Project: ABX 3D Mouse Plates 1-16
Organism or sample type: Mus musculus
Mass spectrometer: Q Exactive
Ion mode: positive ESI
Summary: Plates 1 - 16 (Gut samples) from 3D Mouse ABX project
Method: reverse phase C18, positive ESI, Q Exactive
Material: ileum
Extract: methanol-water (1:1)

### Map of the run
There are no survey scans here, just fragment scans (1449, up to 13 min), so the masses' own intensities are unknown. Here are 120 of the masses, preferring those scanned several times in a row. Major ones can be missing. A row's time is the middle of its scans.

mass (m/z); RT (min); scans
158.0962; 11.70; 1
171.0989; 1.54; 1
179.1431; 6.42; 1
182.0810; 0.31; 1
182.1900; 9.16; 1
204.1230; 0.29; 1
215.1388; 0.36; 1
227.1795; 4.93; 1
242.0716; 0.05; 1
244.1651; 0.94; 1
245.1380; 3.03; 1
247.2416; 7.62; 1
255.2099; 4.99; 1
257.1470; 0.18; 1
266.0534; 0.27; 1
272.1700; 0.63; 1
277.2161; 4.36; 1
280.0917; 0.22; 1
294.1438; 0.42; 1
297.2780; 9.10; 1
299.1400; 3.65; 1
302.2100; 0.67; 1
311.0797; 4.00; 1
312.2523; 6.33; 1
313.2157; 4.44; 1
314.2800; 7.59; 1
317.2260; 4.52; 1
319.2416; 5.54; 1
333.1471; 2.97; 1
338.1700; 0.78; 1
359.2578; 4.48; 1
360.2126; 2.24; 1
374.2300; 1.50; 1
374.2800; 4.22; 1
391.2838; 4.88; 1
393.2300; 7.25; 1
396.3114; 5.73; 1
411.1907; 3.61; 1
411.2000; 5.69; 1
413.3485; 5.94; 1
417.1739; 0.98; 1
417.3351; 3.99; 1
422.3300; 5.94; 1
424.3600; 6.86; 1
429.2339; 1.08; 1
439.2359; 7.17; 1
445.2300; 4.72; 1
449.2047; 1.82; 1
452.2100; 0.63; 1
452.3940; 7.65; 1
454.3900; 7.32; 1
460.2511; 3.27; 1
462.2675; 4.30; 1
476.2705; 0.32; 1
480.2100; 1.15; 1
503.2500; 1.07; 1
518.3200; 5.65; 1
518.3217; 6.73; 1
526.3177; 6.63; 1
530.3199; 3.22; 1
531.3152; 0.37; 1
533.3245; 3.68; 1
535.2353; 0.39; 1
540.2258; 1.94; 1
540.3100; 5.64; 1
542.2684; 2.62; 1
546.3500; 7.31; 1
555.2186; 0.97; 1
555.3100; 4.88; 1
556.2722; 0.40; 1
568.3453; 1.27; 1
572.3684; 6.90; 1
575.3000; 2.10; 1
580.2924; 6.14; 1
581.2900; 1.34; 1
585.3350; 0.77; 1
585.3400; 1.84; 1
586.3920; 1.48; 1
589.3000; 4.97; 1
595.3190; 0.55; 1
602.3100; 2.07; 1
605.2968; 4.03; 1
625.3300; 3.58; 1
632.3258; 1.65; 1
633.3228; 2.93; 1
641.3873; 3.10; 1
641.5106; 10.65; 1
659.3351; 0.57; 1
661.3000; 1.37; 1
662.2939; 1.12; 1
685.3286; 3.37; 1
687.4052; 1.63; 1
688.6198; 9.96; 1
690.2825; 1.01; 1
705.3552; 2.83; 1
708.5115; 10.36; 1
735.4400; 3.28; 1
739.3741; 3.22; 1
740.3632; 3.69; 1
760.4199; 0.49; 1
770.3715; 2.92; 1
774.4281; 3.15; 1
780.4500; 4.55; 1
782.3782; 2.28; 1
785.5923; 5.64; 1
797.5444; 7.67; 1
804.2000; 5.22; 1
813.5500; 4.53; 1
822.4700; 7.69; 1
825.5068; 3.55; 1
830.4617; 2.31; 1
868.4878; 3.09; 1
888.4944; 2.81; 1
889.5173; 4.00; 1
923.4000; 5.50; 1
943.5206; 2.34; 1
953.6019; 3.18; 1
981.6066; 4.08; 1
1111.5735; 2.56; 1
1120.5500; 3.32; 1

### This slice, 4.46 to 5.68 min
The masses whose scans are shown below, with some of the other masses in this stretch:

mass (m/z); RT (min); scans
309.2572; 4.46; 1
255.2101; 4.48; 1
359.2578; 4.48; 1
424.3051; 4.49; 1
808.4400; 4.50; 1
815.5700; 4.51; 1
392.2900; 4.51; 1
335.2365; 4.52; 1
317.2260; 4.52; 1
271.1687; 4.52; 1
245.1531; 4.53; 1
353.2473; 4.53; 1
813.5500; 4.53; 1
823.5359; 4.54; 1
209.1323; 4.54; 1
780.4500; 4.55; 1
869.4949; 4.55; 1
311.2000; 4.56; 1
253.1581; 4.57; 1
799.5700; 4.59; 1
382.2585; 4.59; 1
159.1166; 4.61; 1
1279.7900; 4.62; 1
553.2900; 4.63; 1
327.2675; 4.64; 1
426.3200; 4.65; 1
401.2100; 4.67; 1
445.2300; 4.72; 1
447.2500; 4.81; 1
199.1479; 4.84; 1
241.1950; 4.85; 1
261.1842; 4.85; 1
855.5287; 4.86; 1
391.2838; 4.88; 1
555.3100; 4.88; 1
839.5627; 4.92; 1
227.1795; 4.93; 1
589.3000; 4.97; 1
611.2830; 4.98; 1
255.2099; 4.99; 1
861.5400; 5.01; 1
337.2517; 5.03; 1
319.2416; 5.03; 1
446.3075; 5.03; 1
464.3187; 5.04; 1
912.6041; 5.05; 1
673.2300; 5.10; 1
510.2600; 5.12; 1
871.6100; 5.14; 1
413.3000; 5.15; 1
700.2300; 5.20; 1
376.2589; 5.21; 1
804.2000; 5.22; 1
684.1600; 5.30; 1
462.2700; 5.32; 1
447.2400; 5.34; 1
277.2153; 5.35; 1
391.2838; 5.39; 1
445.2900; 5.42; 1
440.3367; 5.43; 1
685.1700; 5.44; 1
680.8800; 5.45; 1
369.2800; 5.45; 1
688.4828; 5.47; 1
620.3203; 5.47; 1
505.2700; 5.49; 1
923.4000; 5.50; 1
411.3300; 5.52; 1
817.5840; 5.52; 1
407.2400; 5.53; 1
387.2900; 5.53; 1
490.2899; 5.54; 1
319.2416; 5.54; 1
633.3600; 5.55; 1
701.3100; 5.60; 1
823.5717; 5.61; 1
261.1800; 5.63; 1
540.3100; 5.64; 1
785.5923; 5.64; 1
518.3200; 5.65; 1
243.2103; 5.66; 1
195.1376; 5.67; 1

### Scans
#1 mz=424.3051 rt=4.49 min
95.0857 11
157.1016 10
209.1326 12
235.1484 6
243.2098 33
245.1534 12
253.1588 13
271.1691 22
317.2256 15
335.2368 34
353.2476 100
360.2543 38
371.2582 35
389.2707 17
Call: Composition C24H42NO5+; not identified further. Class: Steroids and steroid derivatives.
Peak assignments: 371.2582: C24H35O3+ (2 H2O + NH3 lost); 360.2543: C22H34NO3+; 353.2476: C24H33O2+; 335.2368: C24H31O+; 243.2098: C18H27+ (C6H15NO5 lost); 209.1326: C16H17+; 157.1016: C12H13+; 95.0857: C7H11+

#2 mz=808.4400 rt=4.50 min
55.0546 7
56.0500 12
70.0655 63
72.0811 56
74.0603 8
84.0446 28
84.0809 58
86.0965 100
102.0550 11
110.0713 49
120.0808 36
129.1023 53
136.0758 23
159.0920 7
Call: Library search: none. No confident formula. Low-mass fragments fit 159.0920 C10H11N2+, 136.0758 C8H10NO+, 120.0808 C8H10N+, 110.0713 C5H8N3+, 102.0550 C4H8NO2+, 86.0965 C5H12N+, 84.0809 C5H10N+, 84.0446 C4H6NO+, 74.0603 C3H8NO+, 72.0811 C4H10N+, 70.0655 C4H8N+, 56.0500 C3H6N+, 55.0546 C4H7+. Commonly read as 136.0758 (tyrosine immonium), 120.0808 (phenylalanine immonium), 110.0713 (histidine immonium), though other structures fit.

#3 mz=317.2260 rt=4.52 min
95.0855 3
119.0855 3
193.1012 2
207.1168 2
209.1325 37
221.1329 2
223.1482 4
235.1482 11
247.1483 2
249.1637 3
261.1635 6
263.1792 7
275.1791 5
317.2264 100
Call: Tentative composition C24H29+.
Peak assignments: 317.2264: C24H29+ precursor; 275.1791: C21H23+ (C3H6 lost); 263.1792: C20H23+ (C4H6 lost); 261.1635: C20H21+ (C4H8 lost); 249.1637: C19H21+ (C5H8 lost); 247.1483: C19H19+ (C5H10 lost); 235.1482: C18H19+ (C6H10 lost); 223.1482: C17H19+ (C7H10 lost); 221.1329: C17H17+ (C7H12 lost); 209.1325: C16H17+ (C8H12 lost); 207.1168: C16H15+ (C8H14 lost); 193.1012: C15H13+ (C9H16 lost); 119.0855: C9H11+ (C15H18 lost); 95.0855: C7H11+

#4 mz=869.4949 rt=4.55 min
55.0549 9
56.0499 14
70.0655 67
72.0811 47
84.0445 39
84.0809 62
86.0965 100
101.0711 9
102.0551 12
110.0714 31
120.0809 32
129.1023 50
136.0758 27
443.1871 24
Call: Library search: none. No confident formula. Low-mass fragments fit 136.0758 C8H10NO+, 120.0809 C8H10N+, 110.0714 C5H8N3+, 102.0551 C4H8NO2+, 101.0711 C4H9N2O+, 86.0965 C5H12N+, 84.0809 C5H10N+, 84.0445 C4H6NO+, 72.0811 C4H10N+, 70.0655 C4H8N+, 56.0499 C3H6N+, 55.0549 C4H7+. Commonly read as 136.0758 (tyrosine immonium), 120.0809 (phenylalanine immonium), 110.0714 (histidine immonium), though other structures fit.

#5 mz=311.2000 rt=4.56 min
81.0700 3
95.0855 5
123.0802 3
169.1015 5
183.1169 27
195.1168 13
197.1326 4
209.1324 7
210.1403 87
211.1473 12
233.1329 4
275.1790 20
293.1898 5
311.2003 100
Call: Tentative composition C21H27O2+.
Peak assignments: 311.2003: C21H27O2+ precursor; 293.1898: C21H25O+ (H2O lost); 275.1790: C21H23+ (2 H2O lost); 233.1329: C18H17+; 211.1473: C16H19+ (C5H8O2 lost); 210.1403: C16H18+•; 209.1324: C16H17+ (C5H10O2 lost); 197.1326: C15H17+ (C6H10O2 lost); 195.1168: C15H15+ (C6H12O2 lost); 183.1169: C14H15+ (C7H12O2 lost); 169.1015: C13H13+ (C8H14O2 lost); 95.0855: C7H11+

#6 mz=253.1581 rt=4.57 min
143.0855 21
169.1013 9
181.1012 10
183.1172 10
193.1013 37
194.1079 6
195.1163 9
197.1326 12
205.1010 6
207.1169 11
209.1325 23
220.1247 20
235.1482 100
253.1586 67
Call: Composition C18H21O+; not identified further.
Peak assignments: 253.1586: C18H21O+ precursor; 235.1482: C18H19+ (H2O lost); 220.1247: C17H16+•; 209.1325: C16H17+ (C2H4O lost); 207.1169: C16H15+ (C2H6O lost); 205.1010: C16H13+; 197.1326: C15H17+ (C3H4O lost); 195.1163: C15H15+ (C3H6O lost); 193.1013: C15H13+ (C3H8O lost); 183.1172: C14H15+ (C4H6O lost); 181.1012: C14H13+ (C4H8O lost); 169.1013: C13H13+ (C5H8O lost); 143.0855: C11H11+ (C7H10O lost)

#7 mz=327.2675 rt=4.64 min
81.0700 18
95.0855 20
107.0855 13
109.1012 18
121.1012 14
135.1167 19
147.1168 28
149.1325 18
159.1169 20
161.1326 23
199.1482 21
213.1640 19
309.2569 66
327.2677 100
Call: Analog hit: Lithocholic acid | CC(CCC(=O)O)C1CCC2C3CCC4CC(O)CCC4(C)C3CCC12C | [M+H-2H2O]+ | delta -14.0157 | -CH2. Ion formula C23H35O+.
Peak assignments: 327.2677: C23H35O+ precursor; 309.2569: C23H33+ (H2O lost); 213.1640: C16H21+ (C7H14O lost); 199.1482: C15H19+ (C8H16O lost); 161.1326: C12H17+ (C11H18O lost); 159.1169: C12H15+ (C11H20O lost); 149.1325: C11H17+ (C12H18O lost); 147.1168: C11H15+ (C12H20O lost); 135.1167: C10H15+ (C13H20O lost); 121.1012: C9H13+; 109.1012: C8H13+; 107.0855: C8H11+; 95.0855: C7H11+; 81.0700: C6H9+

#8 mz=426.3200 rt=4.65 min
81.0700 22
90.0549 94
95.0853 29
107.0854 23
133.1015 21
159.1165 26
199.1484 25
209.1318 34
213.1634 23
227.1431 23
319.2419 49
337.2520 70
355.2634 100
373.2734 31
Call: Composition C24H44NO5+; not identified further. Class: Steroids and steroid derivatives.
Peak assignments: 373.2734: C24H37O3+ (2 H2O + NH3 lost); 355.2634: C24H35O2+; 337.2520: C24H33O+; 227.1431: C16H19O+; 213.1634: C16H21+; 209.1318: C16H17+; 199.1484: C15H19+; 159.1165: C12H15+; 133.1015: C10H13+; 107.0854: C8H11+; 95.0853: C7H11+; 81.0700: C6H9+

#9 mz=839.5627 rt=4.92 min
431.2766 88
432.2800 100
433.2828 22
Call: Composition C48H80NaO10+; not identified further.
Peak assignments: 431.2766: C24H40NaO5+

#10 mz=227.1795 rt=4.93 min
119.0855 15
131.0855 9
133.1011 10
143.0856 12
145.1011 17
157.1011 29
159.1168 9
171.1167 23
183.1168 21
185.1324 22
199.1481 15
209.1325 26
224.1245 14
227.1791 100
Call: Composition C17H23+; not identified further.
Peak assignments: 227.1791: C17H23+ precursor; 199.1481: C15H19+ (C2H4 lost); 185.1324: C14H17+ (C3H6 lost); 183.1168: C14H15+ (C3H8 lost); 171.1167: C13H15+ (C4H8 lost); 159.1168: C12H15+ (C5H8 lost); 157.1011: C12H13+ (C5H10 lost); 145.1011: C11H13+ (C6H10 lost); 143.0856: C11H11+ (C6H12 lost); 133.1011: C10H13+ (C7H10 lost); 131.0855: C10H11+ (C7H12 lost); 119.0855: C9H11+ (C8H12 lost)

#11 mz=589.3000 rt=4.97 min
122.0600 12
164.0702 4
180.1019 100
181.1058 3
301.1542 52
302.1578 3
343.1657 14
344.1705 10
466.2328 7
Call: Likely formula C33H40N4O6 ([M+H]+, ion C33H41N4O6+). Class: Tetrapyrroles and derivatives.
Peak assignments: 466.2328: C26H32N3O5+ (C7H9NO lost); 344.1705: C14H24N4O6+•; 343.1657: C19H23N2O4+; 301.1542: C17H21N2O3+; 180.1019: C10H14NO2+; 122.0600: C7H8NO+
Ranked candidates for C33H40N4O6 [M+H]+: C=CC1=C(C)C(Cc2[nH]c(Cc3[nH]c(CC4NC(=O)C(C)=C4C=C)c(C)c3CCC(=O)O)c(CCC(=O)O)c2C)NC1=O (23%); CCC1=C(C)C(=O)NC1=Cc1[nH]c(Cc2[nH]c(C=C3NC(=O)C(C)=C3CC)c(C)c2CCC(=O)O)c(CCC(=O)O)c1C (3%); C=CC1=C(C)C(Cc2[nH]c(Cc3[nH]c(CC4NC(=O)C(C=C)=C4C)c(C)c3CCC(=O)O)c(CCC(=O)O)c2C)NC1=O (in silico) (3%); not listed (71%)

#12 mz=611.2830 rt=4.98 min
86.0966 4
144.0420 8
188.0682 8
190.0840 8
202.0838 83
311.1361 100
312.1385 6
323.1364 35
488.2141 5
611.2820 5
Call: Appears at about the same time as scan 11, and the two masses fit one molecule, C33H40N4O6, as [M+H]+ there and [M+Na]+ here. The ion is then C33H40N4NaO6+.
Peak assignments: 611.2820: C33H40N4NaO6+ precursor; 488.2141: C26H31N3NaO5+ (C7H9NO lost); 323.1364: C17H20N2NaO3+; 202.0838: C10H13NNaO2+; 190.0840: C9H13NNaO2+; 188.0682: C9H11NNaO2+; 144.0420: C7H7NNaO+; 86.0966: C5H12N+
Ranked candidates for C33H40N4O6 [M+Na]+: C=CC1=C(C)C(Cc2[nH]c(Cc3[nH]c(CC4NC(=O)C(C)=C4C=C)c(C)c3CCC(=O)O)c(CCC(=O)O)c2C)NC1=O (48%); C=CC1=C(C)C(Cc2[nH]c(Cc3[nH]c(CC4NC(=O)C(C=C)=C4C)c(C)c3CCC(=O)O)c(CCC(=O)O)c2C)NC1=O (in silico) (7%); not listed (45%)

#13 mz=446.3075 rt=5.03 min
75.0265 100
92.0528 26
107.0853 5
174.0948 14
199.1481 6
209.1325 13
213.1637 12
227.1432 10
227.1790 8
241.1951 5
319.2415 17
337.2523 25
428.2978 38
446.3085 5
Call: Tentative composition C27H44NO2S+.
Peak assignments: 446.3085: C27H44NO2S+ precursor; 428.2978: C27H42NOS+ (H2O lost); 337.2523: C24H33O+; 319.2415: C24H31+; 241.1951: C18H25+; 227.1790: C17H23+; 227.1432: C16H19O+; 213.1637: C16H21+; 209.1325: C16H17+; 199.1481: C15H19+; 174.0948: C8H16NOS+; 107.0853: C8H11+; 92.0528: C3H10NS+; 75.0265: C3H7S+
Ranked candidates: CSCCNC(=O)CCC(C)C1CCC2C3C(O)C(O)C4CC(O)CCC4(C)C3CCC12C as [M+H-2H2O]+ (17%); CSCCNC(=O)CCC(C)C1CCC2C3C(O)CC4CC(=O)CCC4(C)C3CCC12C as [M+H-H2O]+ (in silico) (6%); not listed (77%)

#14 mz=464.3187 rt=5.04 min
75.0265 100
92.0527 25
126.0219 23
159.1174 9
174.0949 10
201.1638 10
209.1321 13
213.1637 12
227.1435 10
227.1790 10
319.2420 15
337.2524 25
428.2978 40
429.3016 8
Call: [M+H-H2O]+ of C27H47NO4S; best candidate, uncertain: CSCCNC(=O)CCC(C)C1CCC2C3C(O)CC4CC(O)CCC4(C)C3CC(O)C12C. Class: Steroids and steroid derivatives.
Peak assignments: 428.2978: C27H42NOS+ (2 H2O lost); 337.2524: C24H33O+; 319.2420: C24H31+; 227.1790: C17H23+; 227.1435: C16H19O+; 213.1637: C16H21+; 209.1321: C16H17+; 201.1638: C15H21+; 174.0949: C8H16NOS+; 159.1174: C12H15+; 126.0219: C2H8NO3S+; 92.0527: C3H10NS+; 75.0265: C3H7S+
Ranked candidates for C27H47NO4S [M+H-H2O]+: CSCCNC(=O)CCC(C)C1CCC2C3C(O)CC4CC(O)CCC4(C)C3CC(O)C12C (56%); CSCCNC(=O)CCC(C)C1CCC2C3C(O)C(O)C4CC(O)CCC4(C)C3CCC12C (9%); not listed (35%)

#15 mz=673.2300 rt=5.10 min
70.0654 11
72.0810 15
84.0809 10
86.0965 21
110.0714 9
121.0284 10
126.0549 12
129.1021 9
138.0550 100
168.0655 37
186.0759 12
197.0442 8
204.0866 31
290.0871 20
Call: Level 3: related to the [M+H-H2O]+ ion of 6'-SLN, CC(=O)NC1C(O)OC(CO)C(OC2OC(COC3(C(=O)O)CC(O)C(NC(C)=O)C(C(O)C(O)CO)O3)C(O)C(O)C2O)C1O, with +O (+15.9949 Da). Ion formula C25H41N2O19+. Most simply an extra oxygen (hydroxylated or oxidized form), position undetermined. Treat the relationship as a lead only.
Peak assignments: 290.0871: C11H16NO8+; 204.0866: C8H14NO5+; 197.0442: C9H9O5+; 186.0759: C8H12NO4+; 168.0655: C8H10NO3+; 138.0550: C7H8NO2+; 126.0549: C6H8NO2+; 121.0284: C7H5O2+

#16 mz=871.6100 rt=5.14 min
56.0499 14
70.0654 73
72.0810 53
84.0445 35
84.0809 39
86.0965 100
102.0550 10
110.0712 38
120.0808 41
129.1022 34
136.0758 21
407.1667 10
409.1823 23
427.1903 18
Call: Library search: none. No confident formula. Low-mass fragments fit 136.0758 C8H10NO+, 120.0808 C8H10N+, 110.0712 C5H8N3+, 102.0550 C4H8NO2+, 86.0965 C5H12N+, 84.0809 C5H10N+, 84.0445 C4H6NO+, 72.0810 C4H10N+, 70.0654 C4H8N+, 56.0499 C3H6N+. Commonly read as 136.0758 (tyrosine immonium), 120.0808 (phenylalanine immonium), 110.0712 (histidine immonium), though other structures fit.

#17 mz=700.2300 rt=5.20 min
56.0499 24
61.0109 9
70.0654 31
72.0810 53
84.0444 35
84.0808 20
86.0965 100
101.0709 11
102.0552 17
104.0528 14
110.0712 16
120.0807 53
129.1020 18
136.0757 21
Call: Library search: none. No confident formula. Low-mass fragments fit 136.0757 C8H10NO+, 120.0807 C8H10N+, 110.0712 C5H8N3+, 102.0552 C4H8NO2+, 101.0709 C4H9N2O+, 86.0965 C5H12N+, 84.0808 C5H10N+, 84.0444 C4H6NO+, 72.0810 C4H10N+, 70.0654 C4H8N+, 56.0499 C3H6N+. Commonly read as 136.0757 (tyrosine immonium), 120.0807 (phenylalanine immonium), 110.0712 (histidine immonium), though other structures fit.

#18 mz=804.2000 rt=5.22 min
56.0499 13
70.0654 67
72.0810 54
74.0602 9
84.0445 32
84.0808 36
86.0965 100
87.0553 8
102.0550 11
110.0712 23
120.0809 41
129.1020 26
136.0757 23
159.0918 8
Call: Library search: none. No confident formula. Low-mass fragments fit 159.0918 C10H11N2+, 136.0757 C8H10NO+, 120.0809 C8H10N+, 110.0712 C5H8N3+, 102.0550 C4H8NO2+, 87.0553 C3H7N2O+, 86.0965 C5H12N+, 84.0808 C5H10N+, 84.0445 C4H6NO+, 74.0602 C3H8NO+, 72.0810 C4H10N+, 70.0654 C4H8N+, 56.0499 C3H6N+. Commonly read as 136.0757 (tyrosine immonium), 120.0809 (phenylalanine immonium), 110.0712 (histidine immonium), though other structures fit.

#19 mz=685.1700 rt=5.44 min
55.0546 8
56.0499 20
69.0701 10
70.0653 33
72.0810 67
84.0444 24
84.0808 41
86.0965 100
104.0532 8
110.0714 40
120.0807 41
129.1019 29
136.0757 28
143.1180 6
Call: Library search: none. No confident formula. Low-mass fragments fit 143.1180 C7H15N2O+, 136.0757 C8H10NO+, 120.0807 C8H10N+, 86.0965 C5H12N+, 84.0808 C5H10N+, 84.0444 C4H6NO+, 72.0810 C4H10N+, 70.0653 C4H8N+, 69.0701 C5H9+, 56.0499 C3H6N+, 55.0546 C4H7+. Commonly read as 136.0757 (tyrosine immonium), 120.0807 (phenylalanine immonium), 86.0965 (leucine or isoleucine immonium), though other structures fit.

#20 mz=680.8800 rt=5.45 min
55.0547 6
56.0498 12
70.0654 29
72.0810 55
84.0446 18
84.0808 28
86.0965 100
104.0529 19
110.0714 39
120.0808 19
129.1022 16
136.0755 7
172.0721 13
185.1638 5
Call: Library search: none. No confident formula. Low-mass fragments fit 136.0755 C8H10NO+, 120.0808 C8H10N+, 86.0965 C5H12N+, 84.0808 C5H10N+, 84.0446 C4H6NO+, 72.0810 C4H10N+, 70.0654 C4H8N+, 56.0498 C3H6N+, 55.0547 C4H7+. Commonly read as 120.0808 (phenylalanine immonium), 86.0965 (leucine or isoleucine immonium), 84.0808 (lysine or pipecolate immonium), though other structures fit.

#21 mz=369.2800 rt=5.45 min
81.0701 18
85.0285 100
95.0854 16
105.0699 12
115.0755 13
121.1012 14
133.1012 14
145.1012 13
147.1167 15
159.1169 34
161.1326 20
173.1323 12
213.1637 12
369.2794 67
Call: Likely formula C25H40O4 ([M+H-2H2O]+, ion C25H37O2+).
Peak assignments: 369.2794: C25H37O2+ precursor; 213.1637: C16H21+ (C9H16O2 lost); 173.1323: C13H17+ (C12H20O2 lost); 161.1326: C12H17+; 159.1169: C12H15+; 147.1167: C11H15+; 145.1012: C11H13+; 133.1012: C10H13+; 121.1012: C9H13+; 115.0755: C6H11O2+; 105.0699: C8H9+; 95.0854: C7H11+; 85.0285: C4H5O2+; 81.0701: C6H9+

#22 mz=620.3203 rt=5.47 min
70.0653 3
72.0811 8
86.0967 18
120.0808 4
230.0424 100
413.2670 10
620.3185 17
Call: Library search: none. Tentative formulas, best first: C36H46NO8+, score 0.39. Low-mass fragments fit 86.0967 C5H12N+, 72.0811 C4H10N+. Commonly read as 86.0967 (leucine or isoleucine immonium), though other structures fit.

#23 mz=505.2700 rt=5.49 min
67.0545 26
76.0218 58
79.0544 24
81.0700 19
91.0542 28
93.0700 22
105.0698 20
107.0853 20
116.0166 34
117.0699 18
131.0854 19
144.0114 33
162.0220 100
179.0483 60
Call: Tentative composition C27H41N2O5S+.
Peak assignments: 162.0220: C5H8NO3S+; 144.0114: C5H6NO2S+; 131.0854: C10H11+; 117.0699: C9H9+; 116.0166: C4H6NOS+; 107.0853: C8H11+; 105.0698: C8H9+; 93.0700: C7H9+; 91.0542: C7H7+; 81.0700: C6H9+; 79.0544: C6H7+; 76.0218: C2H6NS+; 67.0545: C5H7+

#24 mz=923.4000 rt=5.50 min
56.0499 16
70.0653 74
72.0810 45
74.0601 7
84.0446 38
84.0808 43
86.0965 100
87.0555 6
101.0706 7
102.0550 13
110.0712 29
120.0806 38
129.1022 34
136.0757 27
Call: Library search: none. No confident formula. Low-mass fragments fit 136.0757 C8H10NO+, 120.0806 C8H10N+, 110.0712 C5H8N3+, 102.0550 C4H8NO2+, 101.0706 C4H9N2O+, 87.0555 C3H7N2O+, 86.0965 C5H12N+, 84.0808 C5H10N+, 84.0446 C4H6NO+, 74.0601 C3H8NO+, 72.0810 C4H10N+, 70.0653 C4H8N+, 56.0499 C3H6N+. Commonly read as 136.0757 (tyrosine immonium), 120.0806 (phenylalanine immonium), 110.0712 (histidine immonium), though other structures fit.

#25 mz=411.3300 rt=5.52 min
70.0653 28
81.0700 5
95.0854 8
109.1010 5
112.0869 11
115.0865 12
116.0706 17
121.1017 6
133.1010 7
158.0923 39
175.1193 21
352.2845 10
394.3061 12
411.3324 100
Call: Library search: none. No confident formula. Low-mass fragments fit 158.0923 C6H12N3O2+, 133.1010 C10H13+, 121.1017 C9H13+, 116.0706 C5H10NO2+, 115.0865 C5H11N2O+, 112.0869 C5H10N3+, 109.1010 C8H13+, 95.0854 C7H11+, 81.0700 C6H9+, 70.0653 C4H8N+. Commonly read as 70.0653 (proline immonium), though other structures fit.

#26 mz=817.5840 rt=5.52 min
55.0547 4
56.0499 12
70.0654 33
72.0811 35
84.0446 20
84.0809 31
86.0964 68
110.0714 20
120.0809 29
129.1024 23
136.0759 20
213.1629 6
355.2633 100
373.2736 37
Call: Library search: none. No confident formula. Low-mass fragments fit 136.0759 C8H10NO+, 120.0809 C8H10N+, 110.0714 C5H8N3+, 86.0964 C5H12N+, 84.0809 C5H10N+, 84.0446 C4H6NO+, 72.0811 C4H10N+, 70.0654 C4H8N+, 56.0499 C3H6N+. Commonly read as 136.0759 (tyrosine immonium), 120.0809 (phenylalanine immonium), 110.0714 (histidine immonium), though other structures fit.

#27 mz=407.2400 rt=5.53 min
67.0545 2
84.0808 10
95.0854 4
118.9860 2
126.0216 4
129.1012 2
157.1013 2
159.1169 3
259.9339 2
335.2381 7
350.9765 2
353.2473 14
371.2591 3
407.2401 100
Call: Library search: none. No confident formula. Low-mass fragments fit 159.1169 C12H15+, 157.1013 C12H13+, 95.0854 C7H11+, 84.0808 C5H10N+, 67.0545 C5H7+. Commonly read as 84.0808 (lysine or pipecolate immonium), though other structures fit.

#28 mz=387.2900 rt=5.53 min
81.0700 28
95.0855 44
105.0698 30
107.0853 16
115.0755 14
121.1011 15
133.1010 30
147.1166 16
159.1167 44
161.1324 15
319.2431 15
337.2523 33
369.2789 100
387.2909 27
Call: Comes out with scan 21, and the two masses fit one molecule, C25H40O4, as [M+H-2H2O]+ there and [M+H-H2O]+ here. Without that clue: Likely COC(=O)CCC(C)C1CCC2C3C(O)C(O)C4CC(O)CCC4(C)C3CCC12C or a close isomer (C25H42O5, [M+H-2H2O]+). Class: Steroids and steroid derivatives.
Peak assignments: 387.2909: C25H39O3+ precursor; 369.2789: C25H37O2+ (H2O lost); 337.2523: C24H33O+; 319.2431: C24H31+; 161.1324: C12H17+; 159.1167: C12H15+; 147.1166: C11H15+; 133.1010: C10H13+; 121.1011: C9H13+; 115.0755: C6H11O2+; 107.0853: C8H11+; 105.0698: C8H9+; 95.0855: C7H11+; 81.0700: C6H9+
Ranked candidates: COC(=O)CCC(C)C1CCC2C3C(O)C(O)C4CC(O)CCC4(C)C3CCC12C as [M+H-2H2O]+ (22%); COC(=O)CCC(C)C1CCC2C3C(O)CC4(O)CC(O)CCC4(C)C3CCC12C as [M+H-2H2O]+ (8%); COC(=O)CCC(C)C1CCC2C3CC(=O)C4CC(O)CCC4(C)C3CCC12C as [M+H-H2O]+ (4%); not listed (66%)

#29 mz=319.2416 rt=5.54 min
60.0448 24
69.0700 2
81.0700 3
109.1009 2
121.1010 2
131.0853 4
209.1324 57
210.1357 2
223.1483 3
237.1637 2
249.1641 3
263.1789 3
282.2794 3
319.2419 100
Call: Tentative composition C24H31+. The call may need more than this one scan.
Peak assignments: 319.2419: C24H31+ precursor; 263.1789: C20H23+ (C4H8 lost); 249.1641: C19H21+ (C5H10 lost); 223.1483: C17H19+ (C7H12 lost); 209.1324: C16H17+ (C8H14 lost); 131.0853: C10H11+ (C14H20 lost); 121.1010: C9H13+ (C15H18 lost); 109.1009: C8H13+; 81.0700: C6H9+

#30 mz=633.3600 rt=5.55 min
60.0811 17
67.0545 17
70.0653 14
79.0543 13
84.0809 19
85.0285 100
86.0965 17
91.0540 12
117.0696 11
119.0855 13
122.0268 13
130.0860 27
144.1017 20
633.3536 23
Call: Tentative composition C31H49N6O8+. The call may need more than this one scan.
Peak assignments: 633.3536: C31H49N6O8+ precursor; 144.1017: C7H14NO2+; 130.0860: C6H12NO2+; 119.0855: C9H11+; 117.0696: C9H9+; 91.0540: C7H7+; 86.0965: C5H12N+; 85.0285: C4H5O2+; 84.0809: C5H10N+; 79.0543: C6H7+; 70.0653: C4H8N+; 67.0545: C5H7+; 60.0811: C3H10N+

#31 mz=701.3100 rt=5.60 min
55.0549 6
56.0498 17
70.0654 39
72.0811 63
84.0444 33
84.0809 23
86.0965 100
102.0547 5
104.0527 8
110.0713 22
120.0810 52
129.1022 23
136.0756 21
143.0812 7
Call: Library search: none. No confident formula. Low-mass fragments fit 143.0812 C6H11N2O2+, 136.0756 C8H10NO+, 120.0810 C8H10N+, 110.0713 C5H8N3+, 102.0547 C4H8NO2+, 86.0965 C5H12N+, 84.0809 C5H10N+, 84.0444 C4H6NO+, 72.0811 C4H10N+, 70.0654 C4H8N+, 56.0498 C3H6N+, 55.0549 C4H7+. Commonly read as 136.0756 (tyrosine immonium), 120.0810 (phenylalanine immonium), 110.0713 (histidine immonium), though other structures fit.

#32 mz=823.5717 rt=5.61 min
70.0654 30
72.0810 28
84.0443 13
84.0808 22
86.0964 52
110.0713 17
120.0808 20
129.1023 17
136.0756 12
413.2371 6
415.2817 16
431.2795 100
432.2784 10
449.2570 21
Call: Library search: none. No confident formula. Low-mass fragments fit 136.0756 C8H10NO+, 120.0808 C8H10N+, 110.0713 C5H8N3+, 86.0964 C5H12N+, 84.0808 C5H10N+, 84.0443 C4H6NO+, 72.0810 C4H10N+, 70.0654 C4H8N+. Commonly read as 120.0808 (phenylalanine immonium), 110.0713 (histidine immonium), 86.0964 (leucine or isoleucine immonium), though other structures fit.

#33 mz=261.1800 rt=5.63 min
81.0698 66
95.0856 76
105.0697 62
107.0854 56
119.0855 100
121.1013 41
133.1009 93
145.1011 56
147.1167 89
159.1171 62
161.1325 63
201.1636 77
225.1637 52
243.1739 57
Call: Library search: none. Tentative formulas, best first: C12H25N2O4+, score 0.10. Low-mass fragments fit 95.0856 C7H11+, 81.0698 C6H9+.

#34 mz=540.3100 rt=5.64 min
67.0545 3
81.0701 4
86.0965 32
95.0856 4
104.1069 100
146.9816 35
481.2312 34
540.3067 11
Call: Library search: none. No confident formula. Low-mass fragments fit 104.1069 C5H14NO+, 86.0965 C5H12N+. Commonly read as 104.1069 (choline), 86.0965 (leucine or isoleucine immonium), though other structures fit.

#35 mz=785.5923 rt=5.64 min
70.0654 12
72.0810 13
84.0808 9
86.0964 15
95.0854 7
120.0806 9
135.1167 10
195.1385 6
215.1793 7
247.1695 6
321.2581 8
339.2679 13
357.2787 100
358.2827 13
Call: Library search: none. No confident formula. Low-mass fragments fit 135.1167 C10H15+, 120.0806 C8H10N+, 95.0854 C7H11+, 86.0964 C5H12N+, 84.0808 C5H10N+, 72.0810 C4H10N+, 70.0654 C4H8N+. Commonly read as 86.0964 (leucine or isoleucine immonium), though other structures fit.

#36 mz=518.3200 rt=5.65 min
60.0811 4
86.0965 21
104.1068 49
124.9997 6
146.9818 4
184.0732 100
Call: Likely formula C26H48NO7P ([M+H]+, ion C26H49NO7P+). Class: Glycerophospholipids.
Peak assignments: 184.0732: C5H15NO4P+; 124.9997: C2H6O4P+; 104.1068: C5H14NO+; 86.0965: C5H12N+

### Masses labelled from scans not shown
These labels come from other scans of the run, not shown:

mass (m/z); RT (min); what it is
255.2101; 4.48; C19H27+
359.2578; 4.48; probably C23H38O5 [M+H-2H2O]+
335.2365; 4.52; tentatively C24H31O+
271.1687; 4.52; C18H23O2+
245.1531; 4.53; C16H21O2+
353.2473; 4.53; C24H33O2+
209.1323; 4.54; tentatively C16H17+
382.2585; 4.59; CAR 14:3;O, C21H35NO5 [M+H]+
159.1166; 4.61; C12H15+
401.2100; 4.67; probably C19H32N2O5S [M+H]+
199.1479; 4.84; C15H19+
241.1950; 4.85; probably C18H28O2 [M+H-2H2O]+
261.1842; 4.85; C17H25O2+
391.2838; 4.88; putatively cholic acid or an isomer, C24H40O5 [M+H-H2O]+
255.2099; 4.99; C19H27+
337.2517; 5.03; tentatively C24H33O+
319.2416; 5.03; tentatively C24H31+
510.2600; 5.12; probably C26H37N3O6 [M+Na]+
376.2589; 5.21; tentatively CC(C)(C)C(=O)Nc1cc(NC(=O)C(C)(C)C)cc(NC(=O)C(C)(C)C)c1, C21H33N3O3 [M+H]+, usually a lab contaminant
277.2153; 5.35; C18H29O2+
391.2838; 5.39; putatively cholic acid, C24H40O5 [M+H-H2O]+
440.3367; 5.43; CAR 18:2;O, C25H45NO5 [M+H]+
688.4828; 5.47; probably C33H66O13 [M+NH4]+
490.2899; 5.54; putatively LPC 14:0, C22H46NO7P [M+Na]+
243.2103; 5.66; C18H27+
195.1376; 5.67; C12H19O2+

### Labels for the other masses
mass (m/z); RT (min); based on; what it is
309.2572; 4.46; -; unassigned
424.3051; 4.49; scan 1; C24H42NO5+
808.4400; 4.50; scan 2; unassigned
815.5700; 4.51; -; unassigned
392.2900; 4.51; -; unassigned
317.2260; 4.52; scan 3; tentatively C24H29+
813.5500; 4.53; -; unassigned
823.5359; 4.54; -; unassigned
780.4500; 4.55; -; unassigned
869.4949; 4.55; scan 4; unassigned
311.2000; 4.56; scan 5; tentatively C21H27O2+
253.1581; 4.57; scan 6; C18H21O+
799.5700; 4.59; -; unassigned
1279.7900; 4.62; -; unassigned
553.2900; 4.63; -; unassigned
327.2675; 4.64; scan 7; C23H35O+
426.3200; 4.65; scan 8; C24H44NO5+
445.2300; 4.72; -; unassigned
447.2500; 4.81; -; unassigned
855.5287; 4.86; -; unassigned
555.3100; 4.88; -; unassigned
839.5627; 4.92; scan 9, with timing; probably [2M+Na]+ of the molecule that gives 391.2838 (putatively cholic acid or an isomer)
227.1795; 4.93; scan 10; C17H23+
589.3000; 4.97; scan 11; probably C33H40N4O6 [M+H]+
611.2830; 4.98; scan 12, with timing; probably [M+Na]+ of the molecule that gives 589.3000 (C33H40N4O6)
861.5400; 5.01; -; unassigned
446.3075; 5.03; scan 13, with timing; probably [M+H-2H2O]+ of the molecule that gives 464.3187 (C27H47NO4S)
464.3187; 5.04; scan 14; tentatively CSCCNC(=O)CCC(C)C1CCC2C3C(O)CC4CC(O)CCC4(C)C3CC(O)C12C, C27H47NO4S [M+H-H2O]+
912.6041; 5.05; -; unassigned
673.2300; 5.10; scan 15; C25H41N2O19+
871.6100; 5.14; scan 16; unassigned
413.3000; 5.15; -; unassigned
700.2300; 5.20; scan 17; unassigned
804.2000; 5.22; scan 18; unassigned
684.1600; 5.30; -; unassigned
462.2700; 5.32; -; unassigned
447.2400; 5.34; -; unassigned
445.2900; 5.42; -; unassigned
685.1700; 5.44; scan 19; unassigned
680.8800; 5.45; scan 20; unassigned
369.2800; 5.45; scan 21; probably C25H40O4 [M+H-2H2O]+
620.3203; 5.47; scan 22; unassigned
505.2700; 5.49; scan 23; tentatively C27H41N2O5S+
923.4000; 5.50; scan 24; unassigned
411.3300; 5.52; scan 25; unassigned
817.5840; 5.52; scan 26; unassigned
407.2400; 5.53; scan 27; unassigned
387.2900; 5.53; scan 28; likely COC(=O)CCC(C)C1CCC2C3C(O)C(O)C4CC(O)CCC4(C)C3CCC12C or an isomer, C25H42O5 [M+H-2H2O]+
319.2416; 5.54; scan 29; tentatively C24H31+
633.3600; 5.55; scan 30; tentatively C31H49N6O8+
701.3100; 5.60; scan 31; unassigned
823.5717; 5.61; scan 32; unassigned
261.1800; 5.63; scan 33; unassigned
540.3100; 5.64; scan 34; unassigned
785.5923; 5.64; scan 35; unassigned
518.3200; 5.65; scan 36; probably C26H48NO7P [M+H]+

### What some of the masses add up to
- At 4.88 min, 2 masses probably come from one molecule, putatively cholic acid or an isomer (C24H40O5): 391.2838 [M+H-H2O]+ and 839.5627 [2M+Na]+.
- At 4.97 min, 2 masses probably come from one molecule, C33H40N4O6: 589.3000 [M+H]+ and 611.2830 [M+Na]+.
- At 5.04 min, 2 masses probably come from one molecule, tentatively CSCCNC(=O)CCC(C)C1CCC2C3C(O)CC4CC(O)CCC4(C)C3CC(O)C12C (C27H47NO4S): 464.3187 [M+H-H2O]+ and 446.3075 [M+H-2H2O]+.